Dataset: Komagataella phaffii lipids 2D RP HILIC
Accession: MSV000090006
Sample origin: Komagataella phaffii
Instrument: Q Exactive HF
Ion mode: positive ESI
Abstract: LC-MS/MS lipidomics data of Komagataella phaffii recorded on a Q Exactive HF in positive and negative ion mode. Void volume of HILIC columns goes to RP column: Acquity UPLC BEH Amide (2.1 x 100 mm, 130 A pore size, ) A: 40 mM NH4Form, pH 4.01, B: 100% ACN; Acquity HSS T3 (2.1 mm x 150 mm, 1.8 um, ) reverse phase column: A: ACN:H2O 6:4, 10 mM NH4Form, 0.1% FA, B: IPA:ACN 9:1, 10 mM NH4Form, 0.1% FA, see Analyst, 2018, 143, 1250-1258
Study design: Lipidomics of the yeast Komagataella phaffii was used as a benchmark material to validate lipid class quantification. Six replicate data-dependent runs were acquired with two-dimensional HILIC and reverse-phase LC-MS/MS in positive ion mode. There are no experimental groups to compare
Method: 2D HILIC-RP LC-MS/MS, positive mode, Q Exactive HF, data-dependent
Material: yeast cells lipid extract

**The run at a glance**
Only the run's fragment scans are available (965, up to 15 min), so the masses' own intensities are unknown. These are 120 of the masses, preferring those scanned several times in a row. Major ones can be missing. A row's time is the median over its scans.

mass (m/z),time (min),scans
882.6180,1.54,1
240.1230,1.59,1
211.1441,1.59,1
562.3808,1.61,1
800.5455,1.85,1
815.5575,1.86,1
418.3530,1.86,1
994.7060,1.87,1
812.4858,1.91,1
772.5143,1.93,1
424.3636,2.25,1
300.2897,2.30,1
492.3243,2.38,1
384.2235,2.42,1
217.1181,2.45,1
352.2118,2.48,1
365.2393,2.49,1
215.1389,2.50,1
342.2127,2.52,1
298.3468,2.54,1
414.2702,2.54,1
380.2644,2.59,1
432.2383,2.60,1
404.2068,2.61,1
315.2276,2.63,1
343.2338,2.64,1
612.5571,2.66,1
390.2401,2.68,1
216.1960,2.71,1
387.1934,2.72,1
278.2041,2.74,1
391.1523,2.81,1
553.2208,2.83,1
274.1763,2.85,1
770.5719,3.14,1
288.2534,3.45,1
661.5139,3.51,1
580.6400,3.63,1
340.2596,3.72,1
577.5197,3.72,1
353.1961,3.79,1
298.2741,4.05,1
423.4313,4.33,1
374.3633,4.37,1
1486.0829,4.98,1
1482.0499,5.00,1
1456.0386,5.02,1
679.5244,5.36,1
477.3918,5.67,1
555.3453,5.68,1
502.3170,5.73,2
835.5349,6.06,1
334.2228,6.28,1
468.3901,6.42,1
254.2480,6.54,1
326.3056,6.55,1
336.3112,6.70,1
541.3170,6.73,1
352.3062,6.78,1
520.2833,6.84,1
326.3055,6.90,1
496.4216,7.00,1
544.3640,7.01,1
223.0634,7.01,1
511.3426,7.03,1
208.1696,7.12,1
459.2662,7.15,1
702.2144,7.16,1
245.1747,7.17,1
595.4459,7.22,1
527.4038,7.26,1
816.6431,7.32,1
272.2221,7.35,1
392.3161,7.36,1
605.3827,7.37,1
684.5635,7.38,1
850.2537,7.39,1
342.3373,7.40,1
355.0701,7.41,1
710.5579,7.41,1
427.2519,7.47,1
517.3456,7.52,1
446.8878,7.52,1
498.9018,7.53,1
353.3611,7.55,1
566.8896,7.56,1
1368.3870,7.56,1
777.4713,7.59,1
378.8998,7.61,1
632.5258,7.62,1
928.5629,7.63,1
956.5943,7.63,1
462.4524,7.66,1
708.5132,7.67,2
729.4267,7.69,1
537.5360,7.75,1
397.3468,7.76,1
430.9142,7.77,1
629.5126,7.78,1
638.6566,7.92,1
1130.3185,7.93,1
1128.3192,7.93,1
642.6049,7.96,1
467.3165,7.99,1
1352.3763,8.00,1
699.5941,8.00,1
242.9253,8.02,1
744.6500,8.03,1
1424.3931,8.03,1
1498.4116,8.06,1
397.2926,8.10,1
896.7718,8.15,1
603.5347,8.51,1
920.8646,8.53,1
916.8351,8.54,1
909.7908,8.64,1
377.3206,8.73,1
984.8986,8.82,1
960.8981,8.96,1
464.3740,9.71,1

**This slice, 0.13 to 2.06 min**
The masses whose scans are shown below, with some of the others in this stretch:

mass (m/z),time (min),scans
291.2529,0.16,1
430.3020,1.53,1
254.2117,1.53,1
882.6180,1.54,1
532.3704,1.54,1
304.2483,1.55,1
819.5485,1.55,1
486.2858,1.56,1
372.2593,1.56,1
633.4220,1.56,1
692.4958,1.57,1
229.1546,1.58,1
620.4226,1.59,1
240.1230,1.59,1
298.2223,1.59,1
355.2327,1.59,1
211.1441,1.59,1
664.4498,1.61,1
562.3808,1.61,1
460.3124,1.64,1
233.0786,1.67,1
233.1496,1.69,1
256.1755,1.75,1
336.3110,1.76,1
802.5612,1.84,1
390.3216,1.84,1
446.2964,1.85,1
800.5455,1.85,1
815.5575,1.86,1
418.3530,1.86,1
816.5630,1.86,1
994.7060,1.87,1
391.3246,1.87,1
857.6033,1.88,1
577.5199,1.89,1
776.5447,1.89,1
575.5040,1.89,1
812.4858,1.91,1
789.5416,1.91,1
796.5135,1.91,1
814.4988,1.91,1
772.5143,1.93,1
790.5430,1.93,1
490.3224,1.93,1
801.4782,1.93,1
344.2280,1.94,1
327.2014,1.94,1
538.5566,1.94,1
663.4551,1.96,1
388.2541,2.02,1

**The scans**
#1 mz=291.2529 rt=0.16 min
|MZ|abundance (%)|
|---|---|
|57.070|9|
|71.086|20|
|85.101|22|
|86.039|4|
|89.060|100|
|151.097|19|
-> [M+H]+ of C16H34O4; probably 2-[2-(2-decoxyethoxy)ethoxy]ethanol, CCCCCCCCCCOCCOCCOCCO or a near isomer. Likely class: Organooxygen compounds.
Peak formulas, by exact mass:
- 151.097 C6H15O4+
- 85.101 C6H13+
- 71.086 C5H11+
- 57.070 C4H9+

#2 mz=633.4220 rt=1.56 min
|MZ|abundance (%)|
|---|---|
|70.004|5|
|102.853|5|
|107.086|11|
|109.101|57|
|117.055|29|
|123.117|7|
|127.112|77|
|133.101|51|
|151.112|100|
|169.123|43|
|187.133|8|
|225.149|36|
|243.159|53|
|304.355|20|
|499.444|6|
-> Formula candidates: C33H61O11+, score 0.84; C34H57N4O7+, score 0.12. If right, neutral C33H60O11, [M+H]+. If C33H61O11+: assigned ions: 243.159 C13H23O4+, 225.149 C13H21O3+, 187.133 C10H19O3+, 169.123 C10H17O2+, 151.112 C10H15O+, 133.101 C10H13+, 127.112 C8H15O+, 123.117 C9H15+, 117.055 C5H9O3+, 109.101 C8H13+, 107.086 C8H11+.

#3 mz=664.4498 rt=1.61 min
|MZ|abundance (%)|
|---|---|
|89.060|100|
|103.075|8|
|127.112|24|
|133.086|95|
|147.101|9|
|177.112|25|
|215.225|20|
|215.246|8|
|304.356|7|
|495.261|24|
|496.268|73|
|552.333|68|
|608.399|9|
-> Ion formula probably C30H66NO14+. The call may need more than this one scan.
Peak formulas, by exact mass:
- 177.112 C8H17O4+
- 147.101 C7H15O3+
- 133.086 C6H13O3+
- 127.112 C8H15O+
- 103.075 C5H11O2+
- 89.060 C4H9O2+

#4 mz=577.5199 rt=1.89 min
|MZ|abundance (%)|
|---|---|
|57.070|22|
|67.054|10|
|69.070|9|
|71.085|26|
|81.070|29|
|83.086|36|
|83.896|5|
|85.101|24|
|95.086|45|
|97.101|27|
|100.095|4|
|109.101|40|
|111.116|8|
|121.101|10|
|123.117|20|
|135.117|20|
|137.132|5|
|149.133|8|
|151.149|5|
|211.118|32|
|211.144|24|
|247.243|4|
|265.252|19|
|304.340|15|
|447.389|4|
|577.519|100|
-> Composition C37H69O4+; not identified further.
Peak formulas, by exact mass:
- 577.519 C37H69O4+ precursor
- 265.252 C18H33O+
- 247.243 C18H31+
- 151.149 C11H19+
- 149.133 C11H17+
- 137.132 C10H17+
- 135.117 C10H15+
- 123.117 C9H15+
- 121.101 C9H13+
- 111.116 C8H15+
- 109.101 C8H13+
- 97.101 C7H13+
- 95.086 C7H11+
- 85.101 C6H13+
- 83.086 C6H11+
- 81.070 C6H9+
- 71.085 C5H11+
- 69.070 C5H9+
- 67.054 C5H7+
- 57.070 C4H9+

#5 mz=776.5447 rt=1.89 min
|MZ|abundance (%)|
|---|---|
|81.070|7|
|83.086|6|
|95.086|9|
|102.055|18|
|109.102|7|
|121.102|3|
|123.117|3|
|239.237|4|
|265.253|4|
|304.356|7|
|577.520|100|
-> C41H79NO10P+; most likely C41H78NO10P as [M+H]+. No structure assigned. Likely class: Glycerophospholipids.
Peak formulas, by exact mass:
- 577.520 C37H69O4+
- 265.253 C18H33O+
- 109.102 C8H13+
- 102.055 C4H8NO2+
- 95.086 C7H11+
- 83.086 C6H11+
- 81.070 C6H9+

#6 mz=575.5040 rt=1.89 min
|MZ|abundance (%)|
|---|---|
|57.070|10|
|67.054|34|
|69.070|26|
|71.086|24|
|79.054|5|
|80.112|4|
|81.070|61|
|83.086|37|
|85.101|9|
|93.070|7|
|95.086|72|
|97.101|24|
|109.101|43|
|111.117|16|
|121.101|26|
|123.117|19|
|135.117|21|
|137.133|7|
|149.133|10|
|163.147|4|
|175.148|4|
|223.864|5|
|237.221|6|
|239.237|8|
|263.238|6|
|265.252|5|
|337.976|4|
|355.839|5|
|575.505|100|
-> Composition C37H67O4+; not identified further.
Peak formulas, by exact mass:
- 575.505 C37H67O4+ precursor
- 265.252 C18H33O+
- 263.238 C18H31O+
- 239.237 C16H31O+
- 237.221 C16H29O+
- 175.148 C13H19+
- 163.147 C12H19+
- 149.133 C11H17+
- 137.133 C10H17+
- 135.117 C10H15+
- 123.117 C9H15+
- 121.101 C9H13+
- 111.117 C8H15+
- 109.101 C8H13+
- 97.101 C7H13+
- 95.086 C7H11+
- 93.070 C7H9+
- 85.101 C6H13+
- 83.086 C6H11+
- 81.070 C6H9+
- 79.054 C6H7+
- 71.086 C5H11+
- 69.070 C5H9+
- 67.054 C5H7+
- 57.070 C4H9+

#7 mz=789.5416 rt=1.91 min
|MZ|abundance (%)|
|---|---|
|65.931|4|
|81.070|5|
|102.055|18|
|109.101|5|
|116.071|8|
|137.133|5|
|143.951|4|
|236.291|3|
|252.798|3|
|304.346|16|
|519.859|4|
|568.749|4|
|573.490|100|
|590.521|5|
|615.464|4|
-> By mass alone: 116.071 C5H10NO2+, 102.055 C4H8NO2+.

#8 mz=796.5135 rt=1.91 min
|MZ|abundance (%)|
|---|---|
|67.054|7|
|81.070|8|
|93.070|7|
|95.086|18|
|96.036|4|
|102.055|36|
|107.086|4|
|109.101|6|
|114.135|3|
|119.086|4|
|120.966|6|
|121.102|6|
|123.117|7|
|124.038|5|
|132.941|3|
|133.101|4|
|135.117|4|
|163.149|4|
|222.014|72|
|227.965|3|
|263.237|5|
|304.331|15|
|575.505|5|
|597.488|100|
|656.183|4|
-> Probably PS 35:2, C41H76NO10P, as [M+Na]+. This ion alone may not settle the call.
Peak formulas, by exact mass:
- 575.505 C37H67O4+
- 263.237 C18H31O+
- 222.014 C4H10NNaO6P+
- 163.149 C12H19+
- 133.101 C10H13+
- 124.038 C4H7NNaO2+
- 123.117 C9H15+
- 121.102 C9H13+
- 109.101 C8H13+
- 107.086 C8H11+
- 102.055 C4H8NO2+
- 95.086 C7H11+
- 93.070 C7H9+
- 81.070 C6H9+
- 67.054 C5H7+

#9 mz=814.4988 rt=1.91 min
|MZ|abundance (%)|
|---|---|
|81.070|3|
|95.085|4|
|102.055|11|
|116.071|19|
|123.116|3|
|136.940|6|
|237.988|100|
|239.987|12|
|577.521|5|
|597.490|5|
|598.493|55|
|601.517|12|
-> Elutes with scan 5, and the two masses fit one molecule, C41H78NO10P, as [M+H]+ there and [M+K]+ here. A weak lead: PS 35:1, C41H78NO10P, [M+K]+. This ion alone may not settle the call.
Peak formulas, by exact mass:
- 601.517 C39H69O4+
- 597.490 C39H65O4+
- 577.521 C37H69O4+
- 237.988 C4H10KNO6P+
- 116.071 C5H10NO2+
- 102.055 C4H8NO2+
- 95.085 C7H11+

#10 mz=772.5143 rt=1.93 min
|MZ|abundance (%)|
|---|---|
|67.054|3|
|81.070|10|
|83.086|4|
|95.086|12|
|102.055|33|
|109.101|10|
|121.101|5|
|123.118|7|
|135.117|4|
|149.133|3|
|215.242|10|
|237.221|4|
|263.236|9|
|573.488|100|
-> [M+H]+ of PS 35:3, C41H74NO10P.
Peak formulas, by exact mass:
- 573.488 C37H65O4+
- 263.236 C18H31O+
- 237.221 C16H29O+
- 123.118 C9H15+
- 121.101 C9H13+
- 109.101 C8H13+
- 102.055 C4H8NO2+
- 95.086 C7H11+
- 81.070 C6H9+

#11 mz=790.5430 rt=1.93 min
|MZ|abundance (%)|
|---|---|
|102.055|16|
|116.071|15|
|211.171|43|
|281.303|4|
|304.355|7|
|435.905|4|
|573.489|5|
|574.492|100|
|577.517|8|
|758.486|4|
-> By mass alone: 116.071 C5H10NO2+, 102.055 C4H8NO2+.

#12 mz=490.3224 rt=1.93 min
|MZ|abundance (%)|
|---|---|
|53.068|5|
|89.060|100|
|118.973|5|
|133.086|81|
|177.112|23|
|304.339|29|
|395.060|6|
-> C21H48NO11+; most likely C21H44O11 as [M+NH4]+. No structure assigned. Likely class: Organooxygen compounds.
Peak formulas, by exact mass:
- 177.112 C8H17O4+
- 133.086 C6H13O3+
- 89.060 C4H9O2+

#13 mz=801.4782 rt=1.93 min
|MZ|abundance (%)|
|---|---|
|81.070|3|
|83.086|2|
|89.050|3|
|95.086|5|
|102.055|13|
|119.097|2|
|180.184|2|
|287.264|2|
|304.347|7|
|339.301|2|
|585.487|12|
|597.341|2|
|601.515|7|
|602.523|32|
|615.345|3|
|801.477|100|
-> By mass alone: 102.055 C4H8NO2+, 95.086 C7H11+, 83.086 C6H11+, 81.070 C6H9+.

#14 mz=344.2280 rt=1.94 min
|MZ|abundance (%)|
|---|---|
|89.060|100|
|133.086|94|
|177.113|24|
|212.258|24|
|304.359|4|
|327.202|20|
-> C14H30O8, seen as [M+NH4]+; assigned to heptaethylene glycol, OCCOCCOCCOCCOCCOCCOCCO. Likely class: Organooxygen compounds.
Candidates for C14H30O8 [M+NH4]+, with the chance of each:
- heptaethylene glycol, OCCOCCOCCOCCOCCOCCOCCO 94%
- not listed 6%
Peak formulas, by exact mass:
- 327.202 C14H31O8+ (loss of NH3)
- 177.113 C8H17O4+
- 133.086 C6H13O3+
- 89.060 C4H9O2+

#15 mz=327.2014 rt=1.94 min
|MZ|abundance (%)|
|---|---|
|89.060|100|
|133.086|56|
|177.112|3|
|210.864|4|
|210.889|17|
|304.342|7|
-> Comes out with scan 14, and the two masses fit one molecule, C14H30O8, as [M+NH4]+ there and [M+H]+ here. C14H30O8, seen as [M+H]+; assigned to heptaethylene glycol, OCCOCCOCCOCCOCCOCCOCCO.
Candidates for C14H30O8 [M+H]+, with the chance of each:
- heptaethylene glycol, OCCOCCOCCOCCOCCOCCOCCO 95%
- not listed 5%
Peak formulas, by exact mass:
- 133.086 C6H13O3+
- 89.060 C4H9O2+

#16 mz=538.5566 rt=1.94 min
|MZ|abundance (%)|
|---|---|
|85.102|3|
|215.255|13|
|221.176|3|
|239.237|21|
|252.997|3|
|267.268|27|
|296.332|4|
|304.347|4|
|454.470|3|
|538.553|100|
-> Ion formula probably C35H72NO2+.
Candidates for C35H68O2 [M+NH4]+, with the chance of each:
- heptadecyl (E)-octadec-9-enoate, CCCCCCCCC=CCCCCCCCC(=O)OCCCCCCCCCCCCCCCCC 12%
- not listed 88%
Peak formulas, by exact mass:
- 538.553 C35H72NO2+ precursor
- 296.332 C20H42N+
- 267.268 C18H35O+
- 239.237 C16H31O+
- 85.102 C6H13+

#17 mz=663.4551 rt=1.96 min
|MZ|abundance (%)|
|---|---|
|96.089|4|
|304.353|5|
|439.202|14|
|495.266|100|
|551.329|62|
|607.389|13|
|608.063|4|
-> [M+H]+ of C42H63O4P; probably Tris(2,4-di-tert-butylphenyl)phosphate, CC(C)(C)c1ccc(OP(=O)(Oc2ccc(C(C)(C)C)cc2C(C)(C)C)Oc2ccc(C(C)(C)C)cc2C(C)(C)C)c(C(C)(C)C)c1 or a near isomer.
Candidates for C42H63O4P [M+H]+, with the chance of each:
- Tris(2,4-di-tert-butylphenyl)phosphate, CC(C)(C)c1ccc(OP(=O)(Oc2ccc(C(C)(C)C)cc2C(C)(C)C)Oc2ccc(C(C)(C)C)cc2C(C)(C)C)c(C(C)(C)C)c1 46%
- tris(3,5-ditert-butylphenyl) phosphate, CC(C)(C)c1cc(OP(=O)(Oc2cc(C(C)(C)C)cc(C(C)(C)C)c2)Oc2cc(C(C)(C)C)cc(C(C)(C)C)c2)cc(C(C)(C)C)c1 4%
- not listed 50%
Peak formulas, by exact mass:
- 607.389 C38H56O4P+ (loss of C4H8)
- 551.329 C34H48O4P+
- 495.266 C30H40O4P+
- 439.202 C26H32O4P+

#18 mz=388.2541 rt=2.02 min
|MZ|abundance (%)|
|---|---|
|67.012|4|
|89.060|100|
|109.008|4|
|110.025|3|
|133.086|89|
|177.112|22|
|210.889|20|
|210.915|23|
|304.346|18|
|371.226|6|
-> Likely Octaethylene glycol, OCCOCCOCCOCCOCCOCCOCCOCCO (C16H34O9, [M+NH4]+). Likely class: Organooxygen compounds.
Candidates for C16H34O9 [M+NH4]+, with the chance of each:
- Octaethylene glycol, OCCOCCOCCOCCOCCOCCOCCOCCO 88%
- not listed 12%
Peak formulas, by exact mass:
- 371.226 C16H35O9+ (loss of NH3)
- 177.112 C8H17O4+
- 133.086 C6H13O3+
- 89.060 C4H9O2+

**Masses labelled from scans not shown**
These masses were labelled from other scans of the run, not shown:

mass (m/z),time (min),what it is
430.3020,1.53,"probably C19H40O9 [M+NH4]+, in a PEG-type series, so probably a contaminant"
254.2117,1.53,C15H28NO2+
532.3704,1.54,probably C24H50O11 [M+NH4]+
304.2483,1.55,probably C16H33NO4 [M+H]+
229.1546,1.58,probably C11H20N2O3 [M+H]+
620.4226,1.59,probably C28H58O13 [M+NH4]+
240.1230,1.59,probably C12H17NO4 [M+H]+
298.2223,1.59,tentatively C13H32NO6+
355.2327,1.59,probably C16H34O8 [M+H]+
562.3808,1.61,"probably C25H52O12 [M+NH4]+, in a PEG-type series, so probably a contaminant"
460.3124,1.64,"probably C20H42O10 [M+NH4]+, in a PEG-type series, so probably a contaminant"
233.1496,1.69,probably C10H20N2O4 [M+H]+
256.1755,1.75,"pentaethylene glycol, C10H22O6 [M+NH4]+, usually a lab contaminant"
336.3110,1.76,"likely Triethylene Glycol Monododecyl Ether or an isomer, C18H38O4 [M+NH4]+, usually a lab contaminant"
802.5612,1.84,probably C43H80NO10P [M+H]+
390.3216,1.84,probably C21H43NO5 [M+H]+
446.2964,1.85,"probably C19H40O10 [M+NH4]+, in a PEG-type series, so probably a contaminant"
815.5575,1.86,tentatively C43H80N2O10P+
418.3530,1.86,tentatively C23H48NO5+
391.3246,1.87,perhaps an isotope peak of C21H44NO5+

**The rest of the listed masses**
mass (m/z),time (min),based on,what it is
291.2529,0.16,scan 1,"likely 2-[2-(2-decoxyethoxy)ethoxy]ethanol or an isomer, C16H34O4 [M+H]+, usually a lab contaminant"
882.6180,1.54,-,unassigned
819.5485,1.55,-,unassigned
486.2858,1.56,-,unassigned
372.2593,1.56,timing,probably [M+NH4]+ of the molecule that gives 355.2327 (C16H34O8)
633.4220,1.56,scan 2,unassigned
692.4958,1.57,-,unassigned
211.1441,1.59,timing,probably [M+H-H2O]+ of the molecule that gives 229.1546 (C11H20N2O3)
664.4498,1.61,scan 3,tentatively C30H66NO14+
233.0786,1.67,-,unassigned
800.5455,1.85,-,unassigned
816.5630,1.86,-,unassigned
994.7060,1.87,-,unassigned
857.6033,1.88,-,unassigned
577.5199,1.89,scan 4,C37H69O4+
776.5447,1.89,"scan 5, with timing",probably [M+H]+ of the molecule that gives 814.4988 (tentatively PS 35:1)
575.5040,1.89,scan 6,C37H67O4+
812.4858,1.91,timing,probably [M+K]+ of the molecule that gives 796.5135 (likely PS 35:2)
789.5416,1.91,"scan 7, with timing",probably [M+NH4]+ of the molecule that gives 772.5143 (PS 35:3)
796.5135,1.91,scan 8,"likely PS 35:2, C41H76NO10P [M+Na]+"
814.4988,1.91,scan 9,"tentatively PS 35:1, C41H78NO10P [M+K]+"
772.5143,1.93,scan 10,"PS 35:3, C41H74NO10P [M+H]+"
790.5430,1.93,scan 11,unassigned
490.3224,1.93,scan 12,"probably C21H44O11 [M+NH4]+, in a PEG-type series, so probably a contaminant"
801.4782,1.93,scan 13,unassigned
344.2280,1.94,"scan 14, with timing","probably [M+NH4]+ of the molecule that gives 327.2014 (heptaethylene glycol), usually a lab contaminant"
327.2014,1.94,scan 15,"heptaethylene glycol, C14H30O8 [M+H]+, usually a lab contaminant"
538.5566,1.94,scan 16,tentatively C35H72NO2+
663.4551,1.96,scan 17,"likely Tris(2,4-di-tert-butylphenyl)phosphate or an isomer, C42H63O4P [M+H]+, usually a lab contaminant"
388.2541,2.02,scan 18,"likely Octaethylene glycol, C16H34O9 [M+NH4]+, usually a lab contaminant"

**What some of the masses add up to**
- At 1.58 min, 2 masses probably come from one molecule, C11H20N2O3: 229.1546 [M+H]+ and 211.1441 [M+H-H2O]+.
- At 1.59 min, 2 masses probably come from one molecule, C16H34O8: 355.2327 [M+H]+ and 372.2593 [M+NH4]+.
- At 1.91 min, 2 masses probably come from one molecule, likely PS 35:2 (C41H76NO10P): 796.5135 [M+Na]+ and 812.4858 [M+K]+.
- At 1.91 min, 2 masses probably come from one molecule, tentatively PS 35:1 (C41H78NO10P): 814.4988 [M+K]+ and 776.5447 [M+H]+.
- At 1.93 min, 2 masses probably come from one molecule, PS 35:3 (C41H74NO10P): 772.5143 [M+H]+ and 789.5416 [M+NH4]+.
- At 1.94 min, 2 masses probably come from one molecule, heptaethylene glycol (C14H30O8), usually a lab contaminant: 327.2014 [M+H]+ and 344.2280 [M+NH4]+.